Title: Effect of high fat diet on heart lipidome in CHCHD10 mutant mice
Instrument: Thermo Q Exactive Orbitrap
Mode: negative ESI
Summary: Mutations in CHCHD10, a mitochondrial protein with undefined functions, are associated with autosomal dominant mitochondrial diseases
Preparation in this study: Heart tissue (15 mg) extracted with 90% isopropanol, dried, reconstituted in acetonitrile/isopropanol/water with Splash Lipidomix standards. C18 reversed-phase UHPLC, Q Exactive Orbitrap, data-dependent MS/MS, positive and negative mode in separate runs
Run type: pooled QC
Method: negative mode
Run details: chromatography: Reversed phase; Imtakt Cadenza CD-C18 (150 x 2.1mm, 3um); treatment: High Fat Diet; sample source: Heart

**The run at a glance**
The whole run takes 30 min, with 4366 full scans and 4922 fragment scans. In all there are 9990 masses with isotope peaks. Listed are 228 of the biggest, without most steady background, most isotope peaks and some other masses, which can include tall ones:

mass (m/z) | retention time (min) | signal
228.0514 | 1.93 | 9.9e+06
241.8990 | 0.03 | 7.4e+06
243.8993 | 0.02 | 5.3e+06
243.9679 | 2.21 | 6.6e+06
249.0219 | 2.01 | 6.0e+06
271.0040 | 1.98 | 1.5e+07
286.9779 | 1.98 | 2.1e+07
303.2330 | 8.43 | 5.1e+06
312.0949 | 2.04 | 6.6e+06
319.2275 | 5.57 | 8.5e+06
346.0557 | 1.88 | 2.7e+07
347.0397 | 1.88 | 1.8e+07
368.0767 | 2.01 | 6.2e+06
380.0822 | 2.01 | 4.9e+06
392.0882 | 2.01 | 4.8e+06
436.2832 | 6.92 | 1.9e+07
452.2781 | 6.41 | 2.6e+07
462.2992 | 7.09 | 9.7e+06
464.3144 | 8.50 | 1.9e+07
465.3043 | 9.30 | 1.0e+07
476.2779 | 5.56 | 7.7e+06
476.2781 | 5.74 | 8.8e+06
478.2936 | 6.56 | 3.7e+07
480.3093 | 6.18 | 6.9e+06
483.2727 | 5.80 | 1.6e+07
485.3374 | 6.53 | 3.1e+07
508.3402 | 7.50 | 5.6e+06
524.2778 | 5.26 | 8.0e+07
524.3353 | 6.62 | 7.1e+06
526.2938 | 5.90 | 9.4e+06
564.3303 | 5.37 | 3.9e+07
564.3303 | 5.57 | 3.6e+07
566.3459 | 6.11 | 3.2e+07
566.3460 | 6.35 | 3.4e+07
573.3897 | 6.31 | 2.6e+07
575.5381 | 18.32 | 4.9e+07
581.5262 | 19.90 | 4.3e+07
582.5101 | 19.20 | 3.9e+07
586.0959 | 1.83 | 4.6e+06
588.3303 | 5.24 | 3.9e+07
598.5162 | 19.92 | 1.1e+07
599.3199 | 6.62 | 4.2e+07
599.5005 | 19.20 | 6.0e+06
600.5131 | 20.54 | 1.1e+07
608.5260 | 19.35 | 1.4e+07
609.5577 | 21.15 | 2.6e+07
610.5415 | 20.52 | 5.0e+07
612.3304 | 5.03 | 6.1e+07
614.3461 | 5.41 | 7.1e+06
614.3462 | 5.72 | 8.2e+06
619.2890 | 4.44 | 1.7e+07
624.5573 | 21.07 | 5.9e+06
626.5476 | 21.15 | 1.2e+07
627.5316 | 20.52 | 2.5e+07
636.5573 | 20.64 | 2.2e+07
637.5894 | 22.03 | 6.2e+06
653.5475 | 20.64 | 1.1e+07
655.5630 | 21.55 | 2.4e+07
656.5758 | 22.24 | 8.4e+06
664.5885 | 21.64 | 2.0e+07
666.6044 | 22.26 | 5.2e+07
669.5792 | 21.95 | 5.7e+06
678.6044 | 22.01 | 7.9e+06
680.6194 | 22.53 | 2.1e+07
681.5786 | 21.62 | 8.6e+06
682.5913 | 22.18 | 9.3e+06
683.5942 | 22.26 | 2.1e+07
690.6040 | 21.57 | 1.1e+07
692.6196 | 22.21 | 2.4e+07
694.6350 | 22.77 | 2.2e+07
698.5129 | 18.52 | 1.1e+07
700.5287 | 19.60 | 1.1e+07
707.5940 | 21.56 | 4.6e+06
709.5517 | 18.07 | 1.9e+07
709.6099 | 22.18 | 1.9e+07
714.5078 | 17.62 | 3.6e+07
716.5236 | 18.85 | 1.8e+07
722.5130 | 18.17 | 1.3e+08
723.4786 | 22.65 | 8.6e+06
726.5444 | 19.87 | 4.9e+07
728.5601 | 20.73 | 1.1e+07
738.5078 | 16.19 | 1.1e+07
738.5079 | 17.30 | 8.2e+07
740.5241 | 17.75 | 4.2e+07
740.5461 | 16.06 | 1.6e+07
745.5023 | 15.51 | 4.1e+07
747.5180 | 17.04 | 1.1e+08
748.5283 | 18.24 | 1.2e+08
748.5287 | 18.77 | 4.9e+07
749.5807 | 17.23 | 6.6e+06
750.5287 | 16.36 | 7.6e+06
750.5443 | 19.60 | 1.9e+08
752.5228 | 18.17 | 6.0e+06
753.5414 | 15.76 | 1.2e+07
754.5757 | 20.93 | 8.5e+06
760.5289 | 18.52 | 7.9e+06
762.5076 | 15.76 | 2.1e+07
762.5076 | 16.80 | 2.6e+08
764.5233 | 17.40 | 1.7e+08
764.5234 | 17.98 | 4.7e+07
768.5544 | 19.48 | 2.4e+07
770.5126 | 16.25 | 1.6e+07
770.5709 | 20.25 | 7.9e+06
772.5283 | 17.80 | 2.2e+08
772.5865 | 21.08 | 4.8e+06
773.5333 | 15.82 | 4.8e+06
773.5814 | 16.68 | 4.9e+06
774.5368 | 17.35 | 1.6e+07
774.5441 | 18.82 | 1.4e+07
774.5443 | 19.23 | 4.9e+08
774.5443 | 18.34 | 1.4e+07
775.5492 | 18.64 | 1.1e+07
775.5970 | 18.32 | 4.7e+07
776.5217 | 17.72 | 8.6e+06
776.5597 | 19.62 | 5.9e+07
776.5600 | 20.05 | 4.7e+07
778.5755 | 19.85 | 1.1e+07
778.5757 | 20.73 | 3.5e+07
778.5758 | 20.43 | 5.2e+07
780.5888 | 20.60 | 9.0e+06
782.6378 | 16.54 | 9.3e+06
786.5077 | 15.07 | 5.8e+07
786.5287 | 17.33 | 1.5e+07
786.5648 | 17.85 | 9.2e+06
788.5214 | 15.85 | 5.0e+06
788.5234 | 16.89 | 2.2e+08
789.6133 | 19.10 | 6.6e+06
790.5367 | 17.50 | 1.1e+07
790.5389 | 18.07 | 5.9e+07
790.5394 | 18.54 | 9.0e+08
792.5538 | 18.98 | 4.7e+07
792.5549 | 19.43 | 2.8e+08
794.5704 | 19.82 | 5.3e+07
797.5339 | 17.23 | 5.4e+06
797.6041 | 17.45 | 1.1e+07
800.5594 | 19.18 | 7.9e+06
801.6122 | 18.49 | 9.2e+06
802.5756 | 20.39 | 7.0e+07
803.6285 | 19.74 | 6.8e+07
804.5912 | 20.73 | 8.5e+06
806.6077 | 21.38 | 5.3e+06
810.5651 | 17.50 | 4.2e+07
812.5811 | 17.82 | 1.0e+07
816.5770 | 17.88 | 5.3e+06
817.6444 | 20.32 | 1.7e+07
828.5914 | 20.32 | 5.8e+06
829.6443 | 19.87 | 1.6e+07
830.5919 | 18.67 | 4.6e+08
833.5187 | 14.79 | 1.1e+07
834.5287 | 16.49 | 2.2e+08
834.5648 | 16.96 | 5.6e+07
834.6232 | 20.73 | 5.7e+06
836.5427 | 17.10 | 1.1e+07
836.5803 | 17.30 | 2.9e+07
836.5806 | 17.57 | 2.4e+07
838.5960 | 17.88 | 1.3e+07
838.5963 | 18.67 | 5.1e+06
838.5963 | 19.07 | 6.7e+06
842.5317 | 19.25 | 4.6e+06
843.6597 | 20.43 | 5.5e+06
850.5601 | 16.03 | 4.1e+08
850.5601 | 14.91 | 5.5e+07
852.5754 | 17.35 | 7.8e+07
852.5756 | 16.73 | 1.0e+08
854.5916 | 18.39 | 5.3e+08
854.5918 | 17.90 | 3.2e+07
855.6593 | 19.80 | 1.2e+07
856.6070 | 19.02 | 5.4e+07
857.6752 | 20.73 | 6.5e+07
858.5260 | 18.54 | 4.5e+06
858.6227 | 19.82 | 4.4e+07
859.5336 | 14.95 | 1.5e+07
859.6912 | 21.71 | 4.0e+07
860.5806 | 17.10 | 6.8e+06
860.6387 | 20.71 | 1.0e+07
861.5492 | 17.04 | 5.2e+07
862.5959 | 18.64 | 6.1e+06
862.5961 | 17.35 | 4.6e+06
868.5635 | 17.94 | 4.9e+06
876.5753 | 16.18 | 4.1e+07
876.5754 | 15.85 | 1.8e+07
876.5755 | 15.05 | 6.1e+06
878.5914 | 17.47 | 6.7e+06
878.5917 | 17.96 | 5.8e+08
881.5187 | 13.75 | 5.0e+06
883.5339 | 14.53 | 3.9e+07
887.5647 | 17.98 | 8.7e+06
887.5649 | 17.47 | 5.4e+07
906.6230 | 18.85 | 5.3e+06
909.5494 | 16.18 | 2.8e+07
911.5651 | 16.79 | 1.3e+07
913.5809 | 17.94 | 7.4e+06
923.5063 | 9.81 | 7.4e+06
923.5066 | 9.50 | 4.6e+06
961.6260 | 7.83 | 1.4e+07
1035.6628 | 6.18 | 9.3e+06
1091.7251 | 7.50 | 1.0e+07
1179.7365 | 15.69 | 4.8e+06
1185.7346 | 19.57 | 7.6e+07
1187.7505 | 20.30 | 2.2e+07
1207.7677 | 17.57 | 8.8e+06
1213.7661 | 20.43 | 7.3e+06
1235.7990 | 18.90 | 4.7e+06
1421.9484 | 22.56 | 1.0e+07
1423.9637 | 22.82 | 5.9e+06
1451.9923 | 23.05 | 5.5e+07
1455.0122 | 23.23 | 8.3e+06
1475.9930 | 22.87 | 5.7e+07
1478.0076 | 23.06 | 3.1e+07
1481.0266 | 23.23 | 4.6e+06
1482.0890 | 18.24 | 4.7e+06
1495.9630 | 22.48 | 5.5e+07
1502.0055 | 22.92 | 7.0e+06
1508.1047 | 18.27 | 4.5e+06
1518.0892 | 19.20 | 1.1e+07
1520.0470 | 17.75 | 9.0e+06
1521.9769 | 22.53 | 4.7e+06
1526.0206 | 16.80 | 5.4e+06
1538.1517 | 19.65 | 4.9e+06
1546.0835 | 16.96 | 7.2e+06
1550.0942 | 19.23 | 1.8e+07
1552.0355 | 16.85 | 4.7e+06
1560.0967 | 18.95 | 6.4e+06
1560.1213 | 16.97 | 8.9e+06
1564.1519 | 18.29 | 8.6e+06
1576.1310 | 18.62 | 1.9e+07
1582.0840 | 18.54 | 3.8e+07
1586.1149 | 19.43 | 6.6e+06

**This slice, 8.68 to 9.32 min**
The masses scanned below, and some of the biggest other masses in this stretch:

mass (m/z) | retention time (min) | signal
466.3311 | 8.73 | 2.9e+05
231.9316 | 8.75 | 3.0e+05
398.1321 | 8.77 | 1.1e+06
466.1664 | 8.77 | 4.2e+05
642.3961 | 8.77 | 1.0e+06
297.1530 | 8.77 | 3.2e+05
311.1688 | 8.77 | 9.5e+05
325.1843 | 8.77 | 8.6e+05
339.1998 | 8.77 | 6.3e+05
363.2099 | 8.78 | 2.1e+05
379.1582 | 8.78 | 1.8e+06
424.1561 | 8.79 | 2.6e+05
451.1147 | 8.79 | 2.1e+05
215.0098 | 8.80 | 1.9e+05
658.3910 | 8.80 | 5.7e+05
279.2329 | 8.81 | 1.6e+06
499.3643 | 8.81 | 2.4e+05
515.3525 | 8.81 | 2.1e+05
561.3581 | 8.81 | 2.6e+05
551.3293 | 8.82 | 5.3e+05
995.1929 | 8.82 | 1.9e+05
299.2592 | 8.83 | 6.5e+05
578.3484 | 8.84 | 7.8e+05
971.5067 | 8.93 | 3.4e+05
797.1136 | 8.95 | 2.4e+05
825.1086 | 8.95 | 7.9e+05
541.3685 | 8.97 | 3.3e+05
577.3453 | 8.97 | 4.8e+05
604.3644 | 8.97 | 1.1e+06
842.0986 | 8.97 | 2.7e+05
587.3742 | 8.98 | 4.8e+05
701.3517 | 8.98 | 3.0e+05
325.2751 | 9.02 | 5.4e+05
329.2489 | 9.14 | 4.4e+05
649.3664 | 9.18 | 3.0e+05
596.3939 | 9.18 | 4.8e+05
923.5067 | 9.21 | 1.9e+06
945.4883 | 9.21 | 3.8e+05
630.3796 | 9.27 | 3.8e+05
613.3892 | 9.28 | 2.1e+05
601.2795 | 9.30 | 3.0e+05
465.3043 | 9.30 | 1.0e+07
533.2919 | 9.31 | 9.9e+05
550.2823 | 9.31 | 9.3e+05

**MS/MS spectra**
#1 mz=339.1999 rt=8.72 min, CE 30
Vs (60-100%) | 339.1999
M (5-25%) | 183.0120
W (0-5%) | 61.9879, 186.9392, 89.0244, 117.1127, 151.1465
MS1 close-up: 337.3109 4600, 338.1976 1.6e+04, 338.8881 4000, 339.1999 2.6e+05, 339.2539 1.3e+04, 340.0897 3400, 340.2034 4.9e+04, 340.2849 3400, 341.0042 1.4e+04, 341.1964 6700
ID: Ranked ion formulas (unconfirmed): C19H31O3S-, score 0.44.

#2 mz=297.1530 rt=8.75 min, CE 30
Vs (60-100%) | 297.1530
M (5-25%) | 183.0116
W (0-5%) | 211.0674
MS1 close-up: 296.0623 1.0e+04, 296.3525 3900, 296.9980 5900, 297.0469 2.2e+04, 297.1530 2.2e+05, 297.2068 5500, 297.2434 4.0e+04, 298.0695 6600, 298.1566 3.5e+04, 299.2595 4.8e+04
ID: Likely formula C16H26O3S ([M-H]-, ion C16H25O3S-). A better scan would help confirm this.
Peak formulas, by exact mass:
183.0116 C8H7O3S- (loss of C8H18)
297.1530 precursor
Possible structures for C16H26O3S [M-H]- (probability):
4-decan-3-ylbenzenesulfonic acid, CCCCCCCC(CC)c1ccc(S(=O)(=O)O)cc1 (0.13)
C10-LAS, CCCCCCC(CCC)c1ccc(S(=O)(=O)O)cc1 (0.03)
other (0.84)

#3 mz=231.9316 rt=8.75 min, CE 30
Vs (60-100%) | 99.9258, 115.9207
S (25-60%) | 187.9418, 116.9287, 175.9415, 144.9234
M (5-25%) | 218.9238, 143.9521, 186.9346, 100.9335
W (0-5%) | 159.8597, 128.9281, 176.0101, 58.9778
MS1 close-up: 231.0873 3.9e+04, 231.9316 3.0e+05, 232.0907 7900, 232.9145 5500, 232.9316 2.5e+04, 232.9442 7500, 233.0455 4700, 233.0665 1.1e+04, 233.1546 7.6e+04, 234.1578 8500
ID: Reads as inorganic or metal-containing ion.

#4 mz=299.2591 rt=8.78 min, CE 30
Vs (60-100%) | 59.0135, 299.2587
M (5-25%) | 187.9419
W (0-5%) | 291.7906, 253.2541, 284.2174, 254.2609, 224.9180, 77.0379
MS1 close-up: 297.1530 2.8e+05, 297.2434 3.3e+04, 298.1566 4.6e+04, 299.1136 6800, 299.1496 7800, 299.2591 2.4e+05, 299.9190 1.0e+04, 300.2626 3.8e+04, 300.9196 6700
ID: A weak lead: FA 18:0;O, C18H36O3, [M-H]-.
Peak formulas, by exact mass:
59.0135 C2H3O2-
253.2541 C17H33O- (loss of CH2O2)
299.2587 precursor

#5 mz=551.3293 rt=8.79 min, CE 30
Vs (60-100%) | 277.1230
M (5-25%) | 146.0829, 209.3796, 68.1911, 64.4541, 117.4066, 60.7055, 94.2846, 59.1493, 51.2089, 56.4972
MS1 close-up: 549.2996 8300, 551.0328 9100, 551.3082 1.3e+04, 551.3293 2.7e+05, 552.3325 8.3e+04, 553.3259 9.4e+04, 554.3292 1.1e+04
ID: Likely formula C27H52N2O5S ([M+Cl]-, ion C27H52ClN2O5S-).

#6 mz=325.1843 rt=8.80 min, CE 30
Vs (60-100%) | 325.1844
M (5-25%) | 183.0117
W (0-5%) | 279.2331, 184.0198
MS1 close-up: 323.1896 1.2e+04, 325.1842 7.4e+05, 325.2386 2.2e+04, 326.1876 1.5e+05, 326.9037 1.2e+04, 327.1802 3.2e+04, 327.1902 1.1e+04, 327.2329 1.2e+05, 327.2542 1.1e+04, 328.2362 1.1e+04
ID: Likely formula C18H30O3S ([M-H]-, ion C18H29O3S-).
Peak formulas, by exact mass:
183.0117 C8H7O3S- (loss of C10H22)
325.1844 precursor
Possible structures for C18H30O3S [M-H]- (probability):
4-dodecan-3-ylbenzenesulfonic acid, CCCCCCCCCC(CC)c1ccc(S(=O)(=O)O)cc1 (0.19)
4-dodecan-2-ylbenzenesulfonic acid, CCCCCCCCCCC(C)c1ccc(S(=O)(=O)O)cc1 (0.07)
Dodecylbenzenesulfonic acid, CCCCCCCCCCCCc1ccc(S(=O)(=O)O)cc1 (0.06)
other (0.68)

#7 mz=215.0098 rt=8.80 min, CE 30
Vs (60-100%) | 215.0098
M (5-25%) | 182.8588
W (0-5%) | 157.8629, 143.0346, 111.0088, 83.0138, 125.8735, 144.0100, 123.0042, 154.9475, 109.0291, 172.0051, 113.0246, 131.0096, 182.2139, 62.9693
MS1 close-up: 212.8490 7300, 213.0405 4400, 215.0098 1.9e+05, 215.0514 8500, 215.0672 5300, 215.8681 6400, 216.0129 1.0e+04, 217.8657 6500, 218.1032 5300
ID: Ion formula probably C10H3N2O4-. A better scan would help confirm this.

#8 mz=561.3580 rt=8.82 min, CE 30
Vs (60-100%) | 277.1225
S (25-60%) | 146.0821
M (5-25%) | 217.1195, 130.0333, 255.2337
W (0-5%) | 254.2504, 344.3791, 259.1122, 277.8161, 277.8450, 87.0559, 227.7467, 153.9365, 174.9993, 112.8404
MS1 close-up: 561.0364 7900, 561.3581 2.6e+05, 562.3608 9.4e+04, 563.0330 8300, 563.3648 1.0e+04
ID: Appears at about the same time as scan 5, and together they fit one molecule, C27H52N2O5S, as [M+Cl]- there and [M+HCOO]- here. So this ion is probably C28H53N2O7S-.
Peak formulas, by exact mass:
130.0333 C5H8NOS-
146.0821 C6H12NO3-
217.1195 C9H17N2O4-
255.2337 C16H31O2-

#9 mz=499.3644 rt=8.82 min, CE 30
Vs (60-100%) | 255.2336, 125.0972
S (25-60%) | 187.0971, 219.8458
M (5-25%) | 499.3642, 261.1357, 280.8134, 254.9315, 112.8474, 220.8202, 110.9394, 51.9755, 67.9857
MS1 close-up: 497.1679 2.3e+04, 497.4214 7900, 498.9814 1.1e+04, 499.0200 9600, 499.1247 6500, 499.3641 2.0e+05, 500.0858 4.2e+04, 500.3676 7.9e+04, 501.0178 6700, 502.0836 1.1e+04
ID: Ion formula probably C28H51O7-.
Peak formulas, by exact mass:
125.0972 C8H13O-
187.0971 C9H15O4-
255.2336 C16H31O2-
499.3642 precursor

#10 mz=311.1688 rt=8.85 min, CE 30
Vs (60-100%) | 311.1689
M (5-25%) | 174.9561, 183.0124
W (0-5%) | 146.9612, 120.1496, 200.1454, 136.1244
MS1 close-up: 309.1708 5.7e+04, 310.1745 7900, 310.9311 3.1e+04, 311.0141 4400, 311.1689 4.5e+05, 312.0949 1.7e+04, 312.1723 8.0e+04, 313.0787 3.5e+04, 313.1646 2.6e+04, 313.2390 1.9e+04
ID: Ion formula probably C17H27O3S-. A better scan would help confirm this.

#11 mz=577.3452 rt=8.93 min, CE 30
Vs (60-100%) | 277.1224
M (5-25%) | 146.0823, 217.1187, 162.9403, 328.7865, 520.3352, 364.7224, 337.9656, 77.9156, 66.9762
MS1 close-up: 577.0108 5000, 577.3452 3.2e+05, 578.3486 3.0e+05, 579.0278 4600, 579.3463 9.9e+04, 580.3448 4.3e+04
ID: Unknown.

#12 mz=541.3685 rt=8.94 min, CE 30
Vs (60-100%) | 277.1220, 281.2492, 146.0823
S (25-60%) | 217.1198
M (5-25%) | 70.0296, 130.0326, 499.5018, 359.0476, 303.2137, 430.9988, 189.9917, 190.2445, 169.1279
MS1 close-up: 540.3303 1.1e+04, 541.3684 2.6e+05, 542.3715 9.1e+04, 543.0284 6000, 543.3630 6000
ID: Likely formula C29H54N2O5S ([M-H]-, ion C29H53N2O5S-).
Peak formulas, by exact mass:
70.0296 C3H4NO-
130.0326 C5H8NOS-
146.0823 C6H12NO3-
217.1198 C9H17N2O4-
277.1220 C11H21N2O4S-
281.2492 C18H33O2-

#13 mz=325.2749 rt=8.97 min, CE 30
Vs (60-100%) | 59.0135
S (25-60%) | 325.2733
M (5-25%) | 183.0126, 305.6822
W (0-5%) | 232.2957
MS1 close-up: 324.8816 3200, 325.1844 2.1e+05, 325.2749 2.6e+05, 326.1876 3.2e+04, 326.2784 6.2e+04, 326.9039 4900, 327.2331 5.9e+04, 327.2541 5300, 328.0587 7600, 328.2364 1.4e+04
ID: Composition C20H37O3-; not identified further.
Peak formulas, by exact mass:
59.0135 C2H3O2-
325.2733 precursor

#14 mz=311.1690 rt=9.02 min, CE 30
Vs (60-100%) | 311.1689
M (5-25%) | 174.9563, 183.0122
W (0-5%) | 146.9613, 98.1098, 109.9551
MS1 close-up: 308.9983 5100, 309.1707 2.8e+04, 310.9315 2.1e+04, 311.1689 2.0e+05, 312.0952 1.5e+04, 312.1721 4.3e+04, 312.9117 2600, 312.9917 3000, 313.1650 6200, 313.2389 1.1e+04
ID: Composition C17H27O3S-; not identified further. A better scan would help confirm this.

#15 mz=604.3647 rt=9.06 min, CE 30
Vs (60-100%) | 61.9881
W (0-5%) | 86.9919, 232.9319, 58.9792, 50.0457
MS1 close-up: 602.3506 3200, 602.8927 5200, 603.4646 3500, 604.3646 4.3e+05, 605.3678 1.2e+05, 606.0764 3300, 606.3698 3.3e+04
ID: Elutes with scan 12, and the two masses fit one molecule, C29H54N2O5S, as [M-H]- there and [M+NO3]- here. Without that clue: Ranked ion formulas (unconfirmed): C37H50NO6-, score 0.69.

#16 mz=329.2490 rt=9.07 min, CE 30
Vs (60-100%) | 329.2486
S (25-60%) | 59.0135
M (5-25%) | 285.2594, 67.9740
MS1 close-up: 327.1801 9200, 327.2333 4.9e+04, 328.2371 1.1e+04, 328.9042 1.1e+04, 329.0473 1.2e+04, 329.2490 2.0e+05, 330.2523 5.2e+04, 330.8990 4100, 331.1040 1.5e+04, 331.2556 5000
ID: Likely the lipid FA 22:5 (C22H34O2, [M-H]-).
Peak formulas, by exact mass:
59.0135 C2H3O2-
285.2594 C21H33- (loss of CO2)
329.2486 precursor

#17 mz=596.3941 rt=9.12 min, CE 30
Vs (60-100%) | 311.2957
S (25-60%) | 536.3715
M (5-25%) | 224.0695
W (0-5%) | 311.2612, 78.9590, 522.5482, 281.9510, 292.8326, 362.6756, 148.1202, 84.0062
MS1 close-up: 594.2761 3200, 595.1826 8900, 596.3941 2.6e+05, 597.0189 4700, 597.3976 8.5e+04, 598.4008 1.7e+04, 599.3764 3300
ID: [M+HCOO]- of LPC 20:0, C28H58NO7P (rule-based lipid annotation).
Peak formulas, by exact mass:
224.0695 C7H15NO5P-
311.2957 C20H39O2-
536.3715 C27H55NO7P- (loss of C2H4O2)

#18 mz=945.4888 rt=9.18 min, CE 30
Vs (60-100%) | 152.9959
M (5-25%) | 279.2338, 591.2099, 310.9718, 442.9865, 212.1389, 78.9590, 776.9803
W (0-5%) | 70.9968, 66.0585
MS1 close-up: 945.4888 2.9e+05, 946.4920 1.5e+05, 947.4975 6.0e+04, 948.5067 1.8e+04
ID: [M+Na-2H]- of C45H82O15P2; probably DLCL 36:4, CCCCCC=CC=CCCCCCCCCC(=O)OCC(O)COP(=O)(O)OCC(O)COP(=O)(O)OCC(O)COC(=O)CCCCCCCCC=CC=CCCCCC or a near isomer. Another ion of the same compound would help confirm this.
Peak formulas, by exact mass:
78.9590 O3P-
279.2338 C18H31O2-
591.2099 C24H42NaO11P2-

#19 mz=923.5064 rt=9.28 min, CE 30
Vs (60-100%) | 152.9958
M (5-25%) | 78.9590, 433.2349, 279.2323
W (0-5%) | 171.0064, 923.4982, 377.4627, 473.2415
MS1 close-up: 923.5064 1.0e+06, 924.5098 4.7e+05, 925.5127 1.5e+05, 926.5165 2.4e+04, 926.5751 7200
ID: Appears at about the same time as scan 18, and together they fit one molecule, C45H82O15P2, as [M+Na-2H]- there and [M-H]- here. DLCL 36:4, CCCCCC=CC=CCCCCCCCCC(=O)OCC(O)COP(=O)(O)OCC(O)COP(=O)(O)OCC(O)COC(=O)CCCCCCCCC=CC=CCCCCC or a close isomer (C45H82O15P2, [M-H]-). Class: Glycerophospholipids.
Peak formulas, by exact mass:
78.9590 O3P-
152.9958 C3H6O5P-
279.2323 C18H31O2-
433.2349 C21H38O7P-
923.4982 precursor
Possible structures for C45H82O15P2 [M-H]- (probability):
DLCL 36:4, CCCCCC=CC=CCCCCCCCCC(=O)OCC(O)COP(=O)(O)OCC(O)COP(=O)(O)OCC(O)COC(=O)CCCCCCCCC=CC=CCCCCC (0.42)
other (0.58)

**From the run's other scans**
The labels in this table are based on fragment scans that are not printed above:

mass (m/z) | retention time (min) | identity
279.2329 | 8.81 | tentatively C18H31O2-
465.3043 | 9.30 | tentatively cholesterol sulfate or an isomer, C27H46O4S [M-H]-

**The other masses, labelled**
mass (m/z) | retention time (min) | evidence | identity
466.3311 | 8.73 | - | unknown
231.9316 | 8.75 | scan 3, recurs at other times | probably an inorganic or metal-containing ion (perhaps background, or a peak's tail)
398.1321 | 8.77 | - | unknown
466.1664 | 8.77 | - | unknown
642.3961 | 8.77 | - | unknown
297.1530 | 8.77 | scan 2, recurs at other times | probably C16H26O3S [M-H]- (perhaps background, or a peak's tail)
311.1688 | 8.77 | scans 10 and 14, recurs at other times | tentatively C17H27O3S- (perhaps background, or a peak's tail)
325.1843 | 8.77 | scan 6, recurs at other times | probably C18H30O3S [M-H]- (perhaps background, or a peak's tail)
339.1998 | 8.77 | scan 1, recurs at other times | unknown (perhaps background, or a peak's tail)
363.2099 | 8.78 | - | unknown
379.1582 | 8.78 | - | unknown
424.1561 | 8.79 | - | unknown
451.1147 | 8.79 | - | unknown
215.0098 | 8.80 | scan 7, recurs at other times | tentatively C10H3N2O4- (perhaps background, or a peak's tail)
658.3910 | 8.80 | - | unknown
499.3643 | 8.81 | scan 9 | tentatively C28H51O7-
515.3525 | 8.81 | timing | probably [M-H]- of the molecule that gives 551.3293 (C27H52N2O5S)
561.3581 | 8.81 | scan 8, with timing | probably [M+HCOO]- of the molecule that gives 551.3293 (C27H52N2O5S)
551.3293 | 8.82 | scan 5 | probably C27H52N2O5S [M+Cl]-
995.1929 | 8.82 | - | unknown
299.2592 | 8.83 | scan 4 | tentatively FA 18:0;O, C18H36O3 [M-H]-
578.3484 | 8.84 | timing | probably [M+NO3]- of the molecule that gives 551.3293 (C27H52N2O5S)
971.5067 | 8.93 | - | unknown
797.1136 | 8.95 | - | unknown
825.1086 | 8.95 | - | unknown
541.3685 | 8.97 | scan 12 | probably C29H54N2O5S [M-H]-
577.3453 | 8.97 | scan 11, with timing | probably [M+Cl]- of the molecule that gives 541.3685 (C29H54N2O5S)
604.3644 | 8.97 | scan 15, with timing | probably [M+NO3]- of the molecule that gives 541.3685 (C29H54N2O5S)
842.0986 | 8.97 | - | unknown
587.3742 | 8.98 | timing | probably [M+HCOO]- of the molecule that gives 541.3685 (C29H54N2O5S)
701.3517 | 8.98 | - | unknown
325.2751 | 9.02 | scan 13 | C20H37O3-
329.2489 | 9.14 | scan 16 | likely FA 22:5, C22H34O2 [M-H]-
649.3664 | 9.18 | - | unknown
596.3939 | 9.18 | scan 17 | LPC 20:0, C28H58NO7P [M+HCOO]-
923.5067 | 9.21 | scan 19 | DLCL 36:4 or an isomer, C45H82O15P2 [M-H]-
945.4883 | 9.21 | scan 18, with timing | probably [M+Na-2H]- of the molecule that gives 923.5067 (DLCL 36:4 or an isomer)
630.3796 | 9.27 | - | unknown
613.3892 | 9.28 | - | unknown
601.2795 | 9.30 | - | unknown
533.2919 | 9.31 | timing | probably [M-H+HCOONa]- of the molecule that gives 465.3043 (tentatively cholesterol sulfate or an isomer)
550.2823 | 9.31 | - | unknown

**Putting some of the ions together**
- At 8.82 min, 4 masses probably come from one molecule, C27H52N2O5S: 551.3293 [M+Cl]-, 515.3525 [M-H]-, 561.3581 [M+HCOO]- and 578.3484 [M+NO3]-.
- At 8.97 min, 4 masses probably come from one molecule, C29H54N2O5S: 541.3685 [M-H]-, 587.3742 [M+HCOO]-, 577.3453 [M+Cl]- and 604.3644 [M+NO3]-.
- At 9.21 min, 2 masses probably come from one molecule, DLCL 36:4 or an isomer (C45H82O15P2): 923.5067 [M-H]- and 945.4883 [M+Na-2H]-.
- At 9.30 min, 2 masses probably come from one molecule, tentatively cholesterol sulfate or an isomer (C27H46O4S): 465.3043 [M-H]- and 533.2919 [M-H+HCOONa]-.